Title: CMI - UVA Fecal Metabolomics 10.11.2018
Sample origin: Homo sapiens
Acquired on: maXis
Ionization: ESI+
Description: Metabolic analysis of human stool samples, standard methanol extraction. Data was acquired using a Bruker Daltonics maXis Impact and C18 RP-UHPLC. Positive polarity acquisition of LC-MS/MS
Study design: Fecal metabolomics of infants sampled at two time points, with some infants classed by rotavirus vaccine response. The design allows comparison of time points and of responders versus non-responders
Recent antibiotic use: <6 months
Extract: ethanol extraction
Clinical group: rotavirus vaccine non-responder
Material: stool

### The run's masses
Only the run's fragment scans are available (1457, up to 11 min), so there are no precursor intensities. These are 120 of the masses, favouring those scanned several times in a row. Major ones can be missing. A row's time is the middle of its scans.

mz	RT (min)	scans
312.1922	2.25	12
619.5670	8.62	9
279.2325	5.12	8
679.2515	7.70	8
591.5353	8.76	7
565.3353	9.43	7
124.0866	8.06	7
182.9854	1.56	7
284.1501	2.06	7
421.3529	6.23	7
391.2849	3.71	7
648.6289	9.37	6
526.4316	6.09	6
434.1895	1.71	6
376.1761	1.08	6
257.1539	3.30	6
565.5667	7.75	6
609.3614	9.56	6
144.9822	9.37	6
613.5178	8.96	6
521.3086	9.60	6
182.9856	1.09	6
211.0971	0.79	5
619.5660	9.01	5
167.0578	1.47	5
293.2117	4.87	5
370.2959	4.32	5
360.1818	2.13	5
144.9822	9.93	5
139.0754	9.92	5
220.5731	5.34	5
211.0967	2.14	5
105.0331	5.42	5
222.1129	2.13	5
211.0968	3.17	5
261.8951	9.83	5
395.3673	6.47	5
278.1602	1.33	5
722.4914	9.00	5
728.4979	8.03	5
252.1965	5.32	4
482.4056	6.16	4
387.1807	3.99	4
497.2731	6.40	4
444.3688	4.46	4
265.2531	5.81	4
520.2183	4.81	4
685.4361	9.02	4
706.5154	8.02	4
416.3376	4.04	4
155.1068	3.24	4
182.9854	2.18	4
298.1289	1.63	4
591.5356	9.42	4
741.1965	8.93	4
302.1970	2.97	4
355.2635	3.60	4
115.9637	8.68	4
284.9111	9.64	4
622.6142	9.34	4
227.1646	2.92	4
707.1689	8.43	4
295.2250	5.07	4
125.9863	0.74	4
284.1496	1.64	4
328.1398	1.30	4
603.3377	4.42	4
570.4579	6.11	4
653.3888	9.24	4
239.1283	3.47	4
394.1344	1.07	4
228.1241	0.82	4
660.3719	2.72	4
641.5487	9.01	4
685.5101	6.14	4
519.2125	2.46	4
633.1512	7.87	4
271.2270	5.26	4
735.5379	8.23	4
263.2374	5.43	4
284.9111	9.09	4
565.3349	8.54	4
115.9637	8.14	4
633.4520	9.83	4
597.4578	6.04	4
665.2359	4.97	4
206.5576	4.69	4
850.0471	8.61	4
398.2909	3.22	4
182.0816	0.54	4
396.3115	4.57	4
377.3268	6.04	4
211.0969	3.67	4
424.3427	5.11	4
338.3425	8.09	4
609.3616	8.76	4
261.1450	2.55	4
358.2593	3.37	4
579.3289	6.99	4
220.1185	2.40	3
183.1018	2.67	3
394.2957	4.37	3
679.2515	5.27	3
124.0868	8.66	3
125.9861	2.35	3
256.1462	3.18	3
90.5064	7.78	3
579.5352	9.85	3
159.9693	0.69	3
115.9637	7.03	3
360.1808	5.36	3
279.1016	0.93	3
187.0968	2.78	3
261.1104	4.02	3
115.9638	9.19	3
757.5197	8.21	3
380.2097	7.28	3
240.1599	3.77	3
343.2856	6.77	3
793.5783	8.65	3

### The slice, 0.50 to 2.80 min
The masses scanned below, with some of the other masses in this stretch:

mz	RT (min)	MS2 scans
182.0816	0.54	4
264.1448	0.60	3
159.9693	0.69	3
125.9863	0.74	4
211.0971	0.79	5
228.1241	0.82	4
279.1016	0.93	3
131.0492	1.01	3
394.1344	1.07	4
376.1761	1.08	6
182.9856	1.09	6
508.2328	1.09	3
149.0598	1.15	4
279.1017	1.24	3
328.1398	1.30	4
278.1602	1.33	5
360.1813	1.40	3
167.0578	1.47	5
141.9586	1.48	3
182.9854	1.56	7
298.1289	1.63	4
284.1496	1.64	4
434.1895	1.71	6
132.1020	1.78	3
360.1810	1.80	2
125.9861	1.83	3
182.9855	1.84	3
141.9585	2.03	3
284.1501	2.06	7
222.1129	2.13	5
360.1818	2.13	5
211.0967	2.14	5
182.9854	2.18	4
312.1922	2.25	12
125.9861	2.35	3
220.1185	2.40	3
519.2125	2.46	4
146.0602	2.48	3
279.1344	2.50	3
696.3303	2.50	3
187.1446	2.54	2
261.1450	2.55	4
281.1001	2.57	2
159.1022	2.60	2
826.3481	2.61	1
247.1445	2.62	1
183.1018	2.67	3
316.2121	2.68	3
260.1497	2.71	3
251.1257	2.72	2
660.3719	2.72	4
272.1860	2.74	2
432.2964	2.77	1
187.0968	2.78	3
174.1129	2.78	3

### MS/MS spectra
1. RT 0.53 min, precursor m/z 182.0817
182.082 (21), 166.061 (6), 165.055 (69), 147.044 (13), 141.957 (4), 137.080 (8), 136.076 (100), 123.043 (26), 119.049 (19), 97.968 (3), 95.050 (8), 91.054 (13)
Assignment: Tyrosine, C9H11NO3, [M+H]+, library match (level 2). SMILES c1cc(O)ccc1CC(N)C(=O)O. Belongs to Carboxylic acids and derivatives.
Assigned peaks:
  91.054 C7H7+ (loss of C2H5NO3)
  95.050 C6H7O+ (loss of C3H5NO2)
  119.049 C8H7O+ (loss of CH5NO2)
  123.043 C7H7O2+ (loss of C2H5NO)
  136.076 C8H10NO+ (loss of CH2O2)
  147.044 C9H7O2+ (loss of H2O + NH3)
  165.055 C9H9O3+ (loss of NH3)
  182.082 C9H12NO3+ (precursor)

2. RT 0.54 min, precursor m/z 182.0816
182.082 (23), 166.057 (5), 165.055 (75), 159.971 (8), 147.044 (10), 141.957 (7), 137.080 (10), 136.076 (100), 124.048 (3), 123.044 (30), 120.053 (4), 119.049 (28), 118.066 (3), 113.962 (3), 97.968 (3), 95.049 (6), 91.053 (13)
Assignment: Ion formula C9H12NO3+; adduct and structure open. (p = 1.00). Likely class: Carboxylic acids and derivatives.
Assigned peaks:
  95.049 C6H7O+ (loss of C3H5NO2)
  119.049 C8H7O+ (loss of CH5NO2)
  123.044 C7H7O2+ (loss of C2H5NO)
  136.076 C8H10NO+ (loss of CH2O2)
  147.044 C9H7O2+ (loss of H2O + NH3)
  165.055 C9H9O3+ (loss of NH3)
  182.082 C9H12NO3+ (precursor)

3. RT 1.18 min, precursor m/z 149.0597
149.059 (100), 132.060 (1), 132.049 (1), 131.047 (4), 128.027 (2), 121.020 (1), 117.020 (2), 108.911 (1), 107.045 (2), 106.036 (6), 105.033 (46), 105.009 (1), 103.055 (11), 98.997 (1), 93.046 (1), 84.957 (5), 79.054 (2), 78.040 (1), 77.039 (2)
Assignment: Ion C9H9O2+, likely [M+H]+ of C9H8O2; structure open. (p = 0.90).
Assigned peaks:
  79.054 C6H7+ (loss of C3H2O2)
  103.055 C8H7+ (loss of CH2O2)
  105.033 C7H5O+ (loss of C2H4O)
  149.059 C9H9O2+ (precursor)

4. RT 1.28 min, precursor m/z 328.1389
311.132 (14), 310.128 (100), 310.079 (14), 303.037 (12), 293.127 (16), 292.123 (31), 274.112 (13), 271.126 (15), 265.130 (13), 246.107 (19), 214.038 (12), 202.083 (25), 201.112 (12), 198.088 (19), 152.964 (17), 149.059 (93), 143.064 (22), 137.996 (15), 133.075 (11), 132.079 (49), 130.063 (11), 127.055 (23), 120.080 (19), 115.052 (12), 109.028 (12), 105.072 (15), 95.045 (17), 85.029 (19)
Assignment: Ion formula C15H22NO7+; adduct and structure open. (p = 0.99).
Assigned peaks:
  85.029 C4H5O2+
  109.028 C6H5O2+
  120.080 C8H10N+
  149.059 C9H9O2+
  198.088 C10H14O4+•
  201.112 C10H17O4+
  265.130 C14H19NO4+•
  310.128 C15H20NO6+ (loss of H2O)

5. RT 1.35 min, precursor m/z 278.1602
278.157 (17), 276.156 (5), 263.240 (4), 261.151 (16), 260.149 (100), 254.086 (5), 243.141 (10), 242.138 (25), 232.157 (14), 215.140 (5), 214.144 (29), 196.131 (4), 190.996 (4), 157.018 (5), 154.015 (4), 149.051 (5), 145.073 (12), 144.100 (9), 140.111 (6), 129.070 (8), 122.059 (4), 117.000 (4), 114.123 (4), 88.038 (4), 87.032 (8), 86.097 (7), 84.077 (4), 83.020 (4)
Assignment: Ion C12H24NO6+, likely [M+H]+ of C12H23NO6; structure open. (p = 0.94).
Assigned peaks:
  86.097 C5H12N+
  122.059 C7H8NO+
  129.070 C10H9+
  242.138 C12H20NO4+ (loss of 2 H2O)
  260.149 C12H22NO5+ (loss of H2O)
  278.157 C12H24NO6+ (precursor)

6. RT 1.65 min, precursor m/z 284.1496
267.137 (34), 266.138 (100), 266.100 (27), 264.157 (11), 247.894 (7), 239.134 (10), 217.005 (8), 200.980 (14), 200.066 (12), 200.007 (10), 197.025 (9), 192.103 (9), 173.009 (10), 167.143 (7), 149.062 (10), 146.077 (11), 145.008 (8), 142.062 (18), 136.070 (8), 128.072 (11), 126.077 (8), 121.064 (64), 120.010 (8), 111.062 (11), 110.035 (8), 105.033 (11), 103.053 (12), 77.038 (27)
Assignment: Ion formula C14H22NO5+; adduct and structure open. (p = 0.90).
Assigned peaks:
  77.038 C6H5+
  105.033 C7H5O+
  121.064 C8H9O+
  167.143 C11H19O+
  266.138 C14H20NO4+ (loss of H2O)

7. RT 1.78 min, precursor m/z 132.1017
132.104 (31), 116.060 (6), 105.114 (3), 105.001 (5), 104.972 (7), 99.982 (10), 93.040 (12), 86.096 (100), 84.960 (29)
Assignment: Ion C6H14NO2+, likely [M+H]+ of C6H13NO2; structure open. (p = 0.97). Likely class: Carboxylic acids and derivatives.
Assigned peaks:
  86.096 C5H12N+ (loss of CH2O2)
Chance of each structure for C6H13NO2 [M+H]+:
  Isoleucine, CCC(C)C(N)C(=O)O: 15%
  Leucine, CC(C)CC(N)C(=O)O: 5%
  other: 80%

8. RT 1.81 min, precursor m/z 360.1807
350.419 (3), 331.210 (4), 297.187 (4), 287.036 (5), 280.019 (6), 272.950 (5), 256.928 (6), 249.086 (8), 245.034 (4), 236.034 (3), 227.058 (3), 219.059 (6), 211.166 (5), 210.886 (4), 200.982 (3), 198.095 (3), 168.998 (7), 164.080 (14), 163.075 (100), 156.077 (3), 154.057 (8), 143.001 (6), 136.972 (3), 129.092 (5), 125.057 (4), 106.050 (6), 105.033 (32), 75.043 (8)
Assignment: Ion formula C20H26NO5+; adduct and structure open. (p = 0.98).
Assigned peaks:
  75.043 C3H7O2+
  105.033 C7H5O+
  106.050 C3H8NO3+
  163.075 C10H11O2+

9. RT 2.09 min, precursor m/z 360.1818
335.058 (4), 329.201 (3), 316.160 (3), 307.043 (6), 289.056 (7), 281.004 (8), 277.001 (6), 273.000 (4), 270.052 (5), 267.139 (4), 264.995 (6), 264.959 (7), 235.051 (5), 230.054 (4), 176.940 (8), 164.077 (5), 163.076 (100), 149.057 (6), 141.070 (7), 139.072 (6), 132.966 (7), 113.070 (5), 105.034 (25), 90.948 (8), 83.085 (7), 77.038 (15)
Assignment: Ion formula C20H26NO5+; adduct and structure open. (p = 0.94). Likely class: Benzene and substituted derivatives.
Assigned peaks:
  77.038 C6H5+
  83.085 C6H11+
  141.070 C11H9+
  163.076 C10H11O2+
  267.139 C18H19O2+ (loss of C2H7NO3)

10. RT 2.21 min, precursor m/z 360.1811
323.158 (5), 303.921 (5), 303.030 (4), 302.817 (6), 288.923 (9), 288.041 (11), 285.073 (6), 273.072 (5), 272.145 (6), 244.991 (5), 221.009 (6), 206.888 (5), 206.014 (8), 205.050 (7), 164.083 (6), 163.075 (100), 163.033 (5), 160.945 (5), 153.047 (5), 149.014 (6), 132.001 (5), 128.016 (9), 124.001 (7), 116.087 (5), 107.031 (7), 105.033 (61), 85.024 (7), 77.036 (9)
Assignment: Ion formula C20H26NO5+; adduct and structure open. (p = 0.99).
Assigned peaks:
  105.033 C7H5O+
  163.075 C10H11O2+
  205.050 C11H9O4+

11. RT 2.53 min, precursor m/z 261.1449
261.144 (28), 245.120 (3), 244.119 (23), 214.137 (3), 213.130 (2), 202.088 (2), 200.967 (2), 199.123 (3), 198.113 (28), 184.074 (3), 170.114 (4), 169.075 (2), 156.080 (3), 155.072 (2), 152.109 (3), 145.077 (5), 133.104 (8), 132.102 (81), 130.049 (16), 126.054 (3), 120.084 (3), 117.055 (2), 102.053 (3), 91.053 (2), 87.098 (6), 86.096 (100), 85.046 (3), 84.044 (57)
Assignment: Putatively gamma-Glutamylleucine (C11H20N2O5, [M+H]+): CC(C)CC(N=C(O)CCC(N)C(=O)O)C(=O)O Isomers are not excluded. Belongs to Carboxylic acids and derivatives.
Assigned peaks:
  84.044 C4H6NO+
  86.096 C5H12N+
  130.049 C5H8NO3+
  132.102 C6H14NO2+
  198.113 C10H16NO3+ (loss of CH5NO2)
  244.119 C11H18NO5+ (loss of NH3)
  261.144 C11H21N2O5+ (precursor)

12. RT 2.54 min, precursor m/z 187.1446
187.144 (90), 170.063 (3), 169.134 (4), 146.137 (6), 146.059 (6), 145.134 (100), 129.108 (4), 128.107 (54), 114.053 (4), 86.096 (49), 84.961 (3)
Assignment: C9H18N2O2, seen as [M+H]+; assigned to N-(5-acetamidopentyl)acetamide, CC(=O)NCCCCCNC(C)=O. (p = 0.99). Likely class: Carboxylic acids and derivatives.
Assigned peaks:
  86.096 C5H12N+
  128.107 C7H14NO+ (loss of C2H5NO)
  145.134 C7H17N2O+ (loss of C2H2O)
  169.134 C9H17N2O+ (loss of H2O)
  187.144 C9H19N2O2+ (precursor)
Chance of each structure for C9H18N2O2 [M+H]+:
  N-(5-acetamidopentyl)acetamide, CC(=O)NCCCCCNC(C)=O: 99%
  other: 1%

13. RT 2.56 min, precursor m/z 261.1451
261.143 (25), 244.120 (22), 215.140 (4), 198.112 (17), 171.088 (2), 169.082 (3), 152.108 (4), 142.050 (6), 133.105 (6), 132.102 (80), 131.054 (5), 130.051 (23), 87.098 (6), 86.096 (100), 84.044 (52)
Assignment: C11H20N2O5, seen as [M+H]+. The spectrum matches gamma-Glutamylleucine, CC(C)CC(N=C(O)CCC(N)C(=O)O)C(=O)O (MSI level 2). Stereochemistry is not determined. Class: Carboxylic acids and derivatives.
Assigned peaks:
  84.044 C4H6NO+
  86.096 C5H12N+
  132.102 C6H14NO2+
  142.050 C6H8NO3+
  169.082 C4H13N2O5+ (loss of C7H8)
  198.112 C10H16NO3+ (loss of CH5NO2)
  261.143 C11H21N2O5+ (precursor)

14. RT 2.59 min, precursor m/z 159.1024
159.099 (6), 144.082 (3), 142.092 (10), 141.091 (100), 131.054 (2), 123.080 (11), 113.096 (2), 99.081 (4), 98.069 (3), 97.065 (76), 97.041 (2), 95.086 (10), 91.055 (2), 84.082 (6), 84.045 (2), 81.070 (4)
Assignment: Ion C8H15O3+, likely [M+H]+ of C8H14O3; structure open. (p = 0.97).
Assigned peaks:
  95.086 C7H11+ (loss of CH2O2 + H2O)
  97.065 C6H9O+ (loss of C2H6O2)
  123.080 C8H11O+ (loss of 2 H2O)
  141.091 C8H13O2+ (loss of H2O)
Chance of each structure for C8H14O3 [M+H]+:
  7-keto-n-caprylic acid, CC(=O)CCCCCC(=O)O: 10%
  other: 90%

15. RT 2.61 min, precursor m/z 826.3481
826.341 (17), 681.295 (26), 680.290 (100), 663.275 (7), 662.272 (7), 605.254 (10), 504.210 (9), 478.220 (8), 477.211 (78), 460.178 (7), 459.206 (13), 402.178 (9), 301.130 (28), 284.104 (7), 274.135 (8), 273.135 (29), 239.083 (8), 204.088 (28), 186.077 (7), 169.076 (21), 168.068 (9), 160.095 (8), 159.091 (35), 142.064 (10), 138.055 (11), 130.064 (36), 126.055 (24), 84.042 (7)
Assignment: Neutral losses: C6H10O4 to 680.290. Small ions: 159.091 C10H11N2+, 142.064 C10H8N+, 138.055 C7H8NO2+, 126.055 C6H8NO2+. Commonly read as 159.091 (tryptophan immonium), though other structures fit. Formula: undetermined. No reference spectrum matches.

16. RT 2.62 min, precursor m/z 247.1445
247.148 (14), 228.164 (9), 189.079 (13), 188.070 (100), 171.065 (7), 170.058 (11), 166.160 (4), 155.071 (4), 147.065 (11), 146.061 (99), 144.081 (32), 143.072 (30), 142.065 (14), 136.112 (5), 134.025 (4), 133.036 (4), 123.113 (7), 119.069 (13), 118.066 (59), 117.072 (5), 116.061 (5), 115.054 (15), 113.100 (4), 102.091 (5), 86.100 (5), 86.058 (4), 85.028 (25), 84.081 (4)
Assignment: Ion formula C14H19N2O2+; adduct and structure open. (p = 1.00). Likely class: Carboxylic acids and derivatives.
Assigned peaks:
  84.081 C5H10N+
  85.028 C4H5O2+
  102.091 C5H12NO+
  115.054 C9H7+
  136.112 C9H14N+
  142.065 C10H8N+
  143.072 C10H9N+•
  144.081 C10H10N+
  146.061 C9H8NO+
  188.070 C11H10NO2+ (loss of C3H9N)
  189.079 C11H11NO2+•

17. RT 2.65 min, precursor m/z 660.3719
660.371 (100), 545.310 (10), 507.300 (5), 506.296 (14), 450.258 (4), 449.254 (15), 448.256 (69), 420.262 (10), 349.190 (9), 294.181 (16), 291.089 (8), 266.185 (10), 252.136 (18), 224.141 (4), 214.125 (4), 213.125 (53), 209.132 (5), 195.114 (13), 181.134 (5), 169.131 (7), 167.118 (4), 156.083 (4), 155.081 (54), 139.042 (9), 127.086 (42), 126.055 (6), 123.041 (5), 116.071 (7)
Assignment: Ion C32H50N7O8+, likely [M+H]+ of C32H49N7O8; structure open. (p = 0.94). Likely class: Polypeptides.
Assigned peaks:
  116.071 C5H10NO2+
  126.055 C6H8NO2+
  127.086 C6H11N2O+
  155.081 C7H11N2O2+
  167.118 C9H15N2O+
  181.134 C10H17N2O+
  209.132 C16H17+
  266.185 C14H24N3O2+
  291.089 C18H13NO3+•
  294.181 C15H24N3O3+
  349.190 C22H25N2O2+
  506.296 C25H40N5O6+
  660.371 C32H50N7O8+ (precursor)
Chance of each structure for C32H49N7O8 [M+H]+:
  CC(C)C(NC(=O)C1CCCN1C(=O)C1CCCN1C(=O)C1CCCN1C(=O)CN)C(=O)N1CCCC1C(=O)N1CCCC1C(=O)O (in silico): 15%
  other: 85%

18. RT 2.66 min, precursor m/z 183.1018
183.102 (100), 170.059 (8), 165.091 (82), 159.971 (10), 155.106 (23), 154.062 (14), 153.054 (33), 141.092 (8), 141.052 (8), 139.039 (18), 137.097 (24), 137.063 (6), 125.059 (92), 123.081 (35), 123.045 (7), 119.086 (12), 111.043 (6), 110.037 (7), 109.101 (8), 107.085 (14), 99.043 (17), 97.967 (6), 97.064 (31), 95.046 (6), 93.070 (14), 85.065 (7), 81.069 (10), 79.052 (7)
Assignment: Ion C10H15O3+, likely [M+H]+ of C10H14O3; structure open. (p = 0.86).
Assigned peaks:
  81.069 C6H9+
  85.065 C5H9O+ (loss of C5H6O2)
  93.070 C7H9+ (loss of C3H6O3)
  97.064 C6H9O+ (loss of C4H6O2)
  99.043 C5H7O2+ (loss of C5H8O)
  107.085 C8H11+ (loss of C2H4O3)
  109.101 C8H13+ (loss of C2H2O3)
  111.043 C6H7O2+ (loss of C4H8O)
  119.086 C9H11+ (loss of CH2O2 + H2O)
  123.081 C8H11O+ (loss of C2H4O2)
  125.059 C7H9O2+ (loss of C3H6O)
  137.097 C9H13O+ (loss of CH2O2)
  139.039 C7H7O3+ (loss of C3H8)
  141.092 C8H13O2+ (loss of C2H2O)
  153.054 C8H9O3+ (loss of C2H6)
  154.062 C8H10O3+•
  155.106 C9H15O2+ (loss of CO)
  165.091 C10H13O2+ (loss of H2O)
  183.102 C10H15O3+ (precursor)

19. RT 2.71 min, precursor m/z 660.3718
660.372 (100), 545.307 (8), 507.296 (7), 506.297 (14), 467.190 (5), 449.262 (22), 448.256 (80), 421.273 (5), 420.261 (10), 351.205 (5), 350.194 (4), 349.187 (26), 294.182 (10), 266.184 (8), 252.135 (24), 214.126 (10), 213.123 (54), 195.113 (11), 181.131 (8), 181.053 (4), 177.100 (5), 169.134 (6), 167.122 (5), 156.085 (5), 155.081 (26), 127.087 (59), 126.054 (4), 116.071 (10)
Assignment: Ion C32H50N7O8+, likely [M+H]+ of C32H49N7O8; structure open. (p = 0.94). Likely class: Polypeptides.
Assigned peaks:
  116.071 C5H10NO2+
  126.054 C6H8NO2+
  127.087 C6H11N2O+
  155.081 C7H11N2O2+
  169.134 C9H17N2O+
  181.131 C8H15N5+•
  195.113 C10H15N2O2+
  213.123 C10H17N2O3+
  252.135 C14H20O4+•
  349.187 C17H25N4O4+
  350.194 C15H24N7O3+
  420.261 C21H34N5O4+
  448.256 C22H34N5O5+
  467.190 C19H27N6O8+
  506.297 C25H40N5O6+
  545.307 C27H41N6O6+
  660.372 C32H50N7O8+ (precursor)
Chance of each structure for C32H49N7O8 [M+H]+:
  CC(C)C(NC(=O)C1CCCN1C(=O)C1CCCN1C(=O)C1CCCN1C(=O)CN)C(=O)N1CCCC1C(=O)N1CCCC1C(=O)O (in silico): 15%
  other: 85%

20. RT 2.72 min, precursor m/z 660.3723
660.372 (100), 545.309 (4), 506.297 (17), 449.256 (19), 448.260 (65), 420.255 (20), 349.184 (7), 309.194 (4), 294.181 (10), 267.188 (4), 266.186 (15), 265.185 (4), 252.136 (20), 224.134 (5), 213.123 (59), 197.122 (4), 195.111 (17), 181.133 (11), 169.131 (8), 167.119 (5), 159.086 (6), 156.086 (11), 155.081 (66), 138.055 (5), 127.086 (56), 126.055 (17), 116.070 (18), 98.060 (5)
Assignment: Ion C32H50N7O8+, likely [M+H]+ of C32H49N7O8; structure open. (p = 0.93). Likely class: Polypeptides.
Assigned peaks:
  98.060 C5H8NO+
  116.070 C5H10NO2+
  126.055 C6H8NO2+
  127.086 C6H11N2O+
  138.055 C7H8NO2+
  155.081 C7H11N2O2+
  181.133 C10H17N2O+
  195.111 C8H13N5O+•
  213.123 C10H17N2O3+
  224.134 C6H18N5O4+
  266.186 C14H24N3O2+
  294.181 C15H24N3O3+
  420.255 C16H34N7O6+
  448.260 C27H34N3O3+
  506.297 C25H40N5O6+
  660.372 C32H50N7O8+ (precursor)
Chance of each structure for C32H49N7O8 [M+H]+:
  CC(C)C(NC(=O)C1CCCN1C(=O)C1CCCN1C(=O)C1CCCN1C(=O)CN)C(=O)N1CCCC1C(=O)N1CCCC1C(=O)O (in silico): 15%
  other: 85%

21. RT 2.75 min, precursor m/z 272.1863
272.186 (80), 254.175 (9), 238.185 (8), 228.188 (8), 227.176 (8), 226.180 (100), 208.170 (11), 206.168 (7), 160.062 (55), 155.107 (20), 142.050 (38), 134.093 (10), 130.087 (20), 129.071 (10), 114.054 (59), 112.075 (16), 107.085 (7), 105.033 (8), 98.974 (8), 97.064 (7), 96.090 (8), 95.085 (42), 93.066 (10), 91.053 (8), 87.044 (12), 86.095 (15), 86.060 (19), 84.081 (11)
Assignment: Ion formula C14H26NO4+; adduct and structure open. (p = 0.93).
Assigned peaks:
  84.081 C5H10N+
  86.060 C4H8NO+
  87.044 C4H7O2+
  95.085 C7H11+
  97.064 C6H9O+
  105.033 C7H5O+
  107.085 C8H11+
  112.075 C6H10NO+
  114.054 C5H8NO2+
  130.087 C6H12NO2+
  142.050 C6H8NO3+
  155.107 C9H15O2+
  208.170 C13H22NO+ (loss of CH2O2 + H2O)
  226.180 C13H24NO2+ (loss of CH2O2)
  254.175 C14H24NO3+ (loss of H2O)
  272.186 C14H26NO4+ (precursor)

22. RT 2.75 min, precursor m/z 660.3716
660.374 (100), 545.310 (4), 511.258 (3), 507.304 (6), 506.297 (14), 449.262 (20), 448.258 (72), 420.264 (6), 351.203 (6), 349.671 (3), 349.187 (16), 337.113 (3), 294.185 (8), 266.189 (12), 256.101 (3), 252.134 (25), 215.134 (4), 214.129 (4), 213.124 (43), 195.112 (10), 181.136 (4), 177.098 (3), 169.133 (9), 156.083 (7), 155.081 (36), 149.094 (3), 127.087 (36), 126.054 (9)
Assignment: Ion C32H50N7O8+, likely [M+H]+ of C32H49N7O8; structure open. (p = 0.94). Likely class: Polypeptides.
Assigned peaks:
  126.054 C6H8NO2+
  127.087 C6H11N2O+
  155.081 C7H11N2O2+
  169.133 C9H17N2O+
  177.098 C5H13N4O3+
  195.112 C10H15N2O2+
  252.134 C12H18N3O3+
  266.189 C19H24N+
  294.185 C20H24NO+
  337.113 C14H17N4O6+
  349.187 C17H25N4O4+
  351.203 C17H27N4O4+
  420.264 C26H34N3O2+
  448.258 C27H34N3O3+
  506.297 C25H40N5O6+
  660.374 C32H50N7O8+ (precursor)
Chance of each structure for C32H49N7O8 [M+H]+:
  CC(C)C(NC(=O)C1CCCN1C(=O)C1CCCN1C(=O)C1CCCN1C(=O)CN)C(=O)N1CCCC1C(=O)N1CCCC1C(=O)O (in silico): 15%
  other: 85%

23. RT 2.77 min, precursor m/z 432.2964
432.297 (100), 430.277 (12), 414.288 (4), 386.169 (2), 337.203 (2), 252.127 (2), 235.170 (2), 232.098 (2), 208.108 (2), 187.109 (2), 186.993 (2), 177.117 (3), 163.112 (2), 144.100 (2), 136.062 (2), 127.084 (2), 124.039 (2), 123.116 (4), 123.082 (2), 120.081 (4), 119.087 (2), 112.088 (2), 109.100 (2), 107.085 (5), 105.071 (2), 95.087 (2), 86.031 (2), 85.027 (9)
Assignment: Small ions: 163.112 C11H15O+, 136.062 C5H6N5+, 124.039 C6H6NO2+, 123.116 C9H15+, 107.085 C8H11+. Commonly read as 136.062 (protonated adenine), though other structures fit. Formula: undetermined. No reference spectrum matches.

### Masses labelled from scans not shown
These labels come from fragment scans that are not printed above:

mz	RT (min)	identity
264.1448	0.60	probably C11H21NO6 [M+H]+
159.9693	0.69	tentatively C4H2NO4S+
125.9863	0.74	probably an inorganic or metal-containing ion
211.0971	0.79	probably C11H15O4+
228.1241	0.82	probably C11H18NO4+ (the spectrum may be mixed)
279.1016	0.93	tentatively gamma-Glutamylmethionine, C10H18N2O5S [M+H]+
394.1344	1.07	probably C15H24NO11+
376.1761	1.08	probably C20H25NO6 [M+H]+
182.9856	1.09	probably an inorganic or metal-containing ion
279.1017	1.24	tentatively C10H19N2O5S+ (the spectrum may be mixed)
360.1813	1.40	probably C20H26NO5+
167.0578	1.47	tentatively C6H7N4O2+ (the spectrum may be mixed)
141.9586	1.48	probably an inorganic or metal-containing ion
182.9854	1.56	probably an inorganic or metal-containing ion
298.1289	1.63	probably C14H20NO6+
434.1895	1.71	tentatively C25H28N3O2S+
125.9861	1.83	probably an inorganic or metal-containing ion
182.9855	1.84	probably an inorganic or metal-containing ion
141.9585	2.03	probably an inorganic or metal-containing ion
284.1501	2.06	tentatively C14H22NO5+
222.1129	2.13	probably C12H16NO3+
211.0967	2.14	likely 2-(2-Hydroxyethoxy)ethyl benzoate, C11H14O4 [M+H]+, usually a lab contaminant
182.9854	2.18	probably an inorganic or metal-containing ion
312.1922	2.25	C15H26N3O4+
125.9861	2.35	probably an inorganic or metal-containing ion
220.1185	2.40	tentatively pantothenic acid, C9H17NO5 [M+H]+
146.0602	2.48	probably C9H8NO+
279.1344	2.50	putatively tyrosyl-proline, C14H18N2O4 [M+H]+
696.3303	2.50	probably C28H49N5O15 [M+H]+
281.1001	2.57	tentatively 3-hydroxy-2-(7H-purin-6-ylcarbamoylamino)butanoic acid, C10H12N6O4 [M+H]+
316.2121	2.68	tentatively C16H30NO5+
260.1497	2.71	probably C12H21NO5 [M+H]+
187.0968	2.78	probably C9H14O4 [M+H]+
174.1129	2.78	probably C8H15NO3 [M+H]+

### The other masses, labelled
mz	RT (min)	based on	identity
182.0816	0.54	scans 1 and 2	putatively Tyrosine, C9H11NO3 [M+H]+
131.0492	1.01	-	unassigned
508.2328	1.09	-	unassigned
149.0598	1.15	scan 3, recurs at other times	probably C9H8O2 [M+H]+ (perhaps background, or a peak's tail)
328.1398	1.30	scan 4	C15H22NO7+
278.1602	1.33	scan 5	probably C12H23NO6 [M+H]+
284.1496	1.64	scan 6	C14H22NO5+
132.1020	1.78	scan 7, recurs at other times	probably C6H13NO2 [M+H]+ (perhaps background, or a peak's tail)
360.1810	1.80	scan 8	C20H26NO5+
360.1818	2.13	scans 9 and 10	C20H26NO5+
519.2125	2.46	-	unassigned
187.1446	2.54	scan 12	N-(5-acetamidopentyl)acetamide, C9H18N2O2 [M+H]+
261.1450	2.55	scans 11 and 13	putatively gamma-Glutamylleucine or an isomer, C11H20N2O5 [M+H]+
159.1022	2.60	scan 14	probably C8H14O3 [M+H]+
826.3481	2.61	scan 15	unassigned
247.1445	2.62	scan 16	C14H19N2O2+
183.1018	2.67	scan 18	probably C10H14O3 [M+H]+
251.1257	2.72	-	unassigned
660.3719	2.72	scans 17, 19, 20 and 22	probably C32H49N7O8 [M+H]+
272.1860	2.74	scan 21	C14H26NO4+
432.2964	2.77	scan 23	unassigned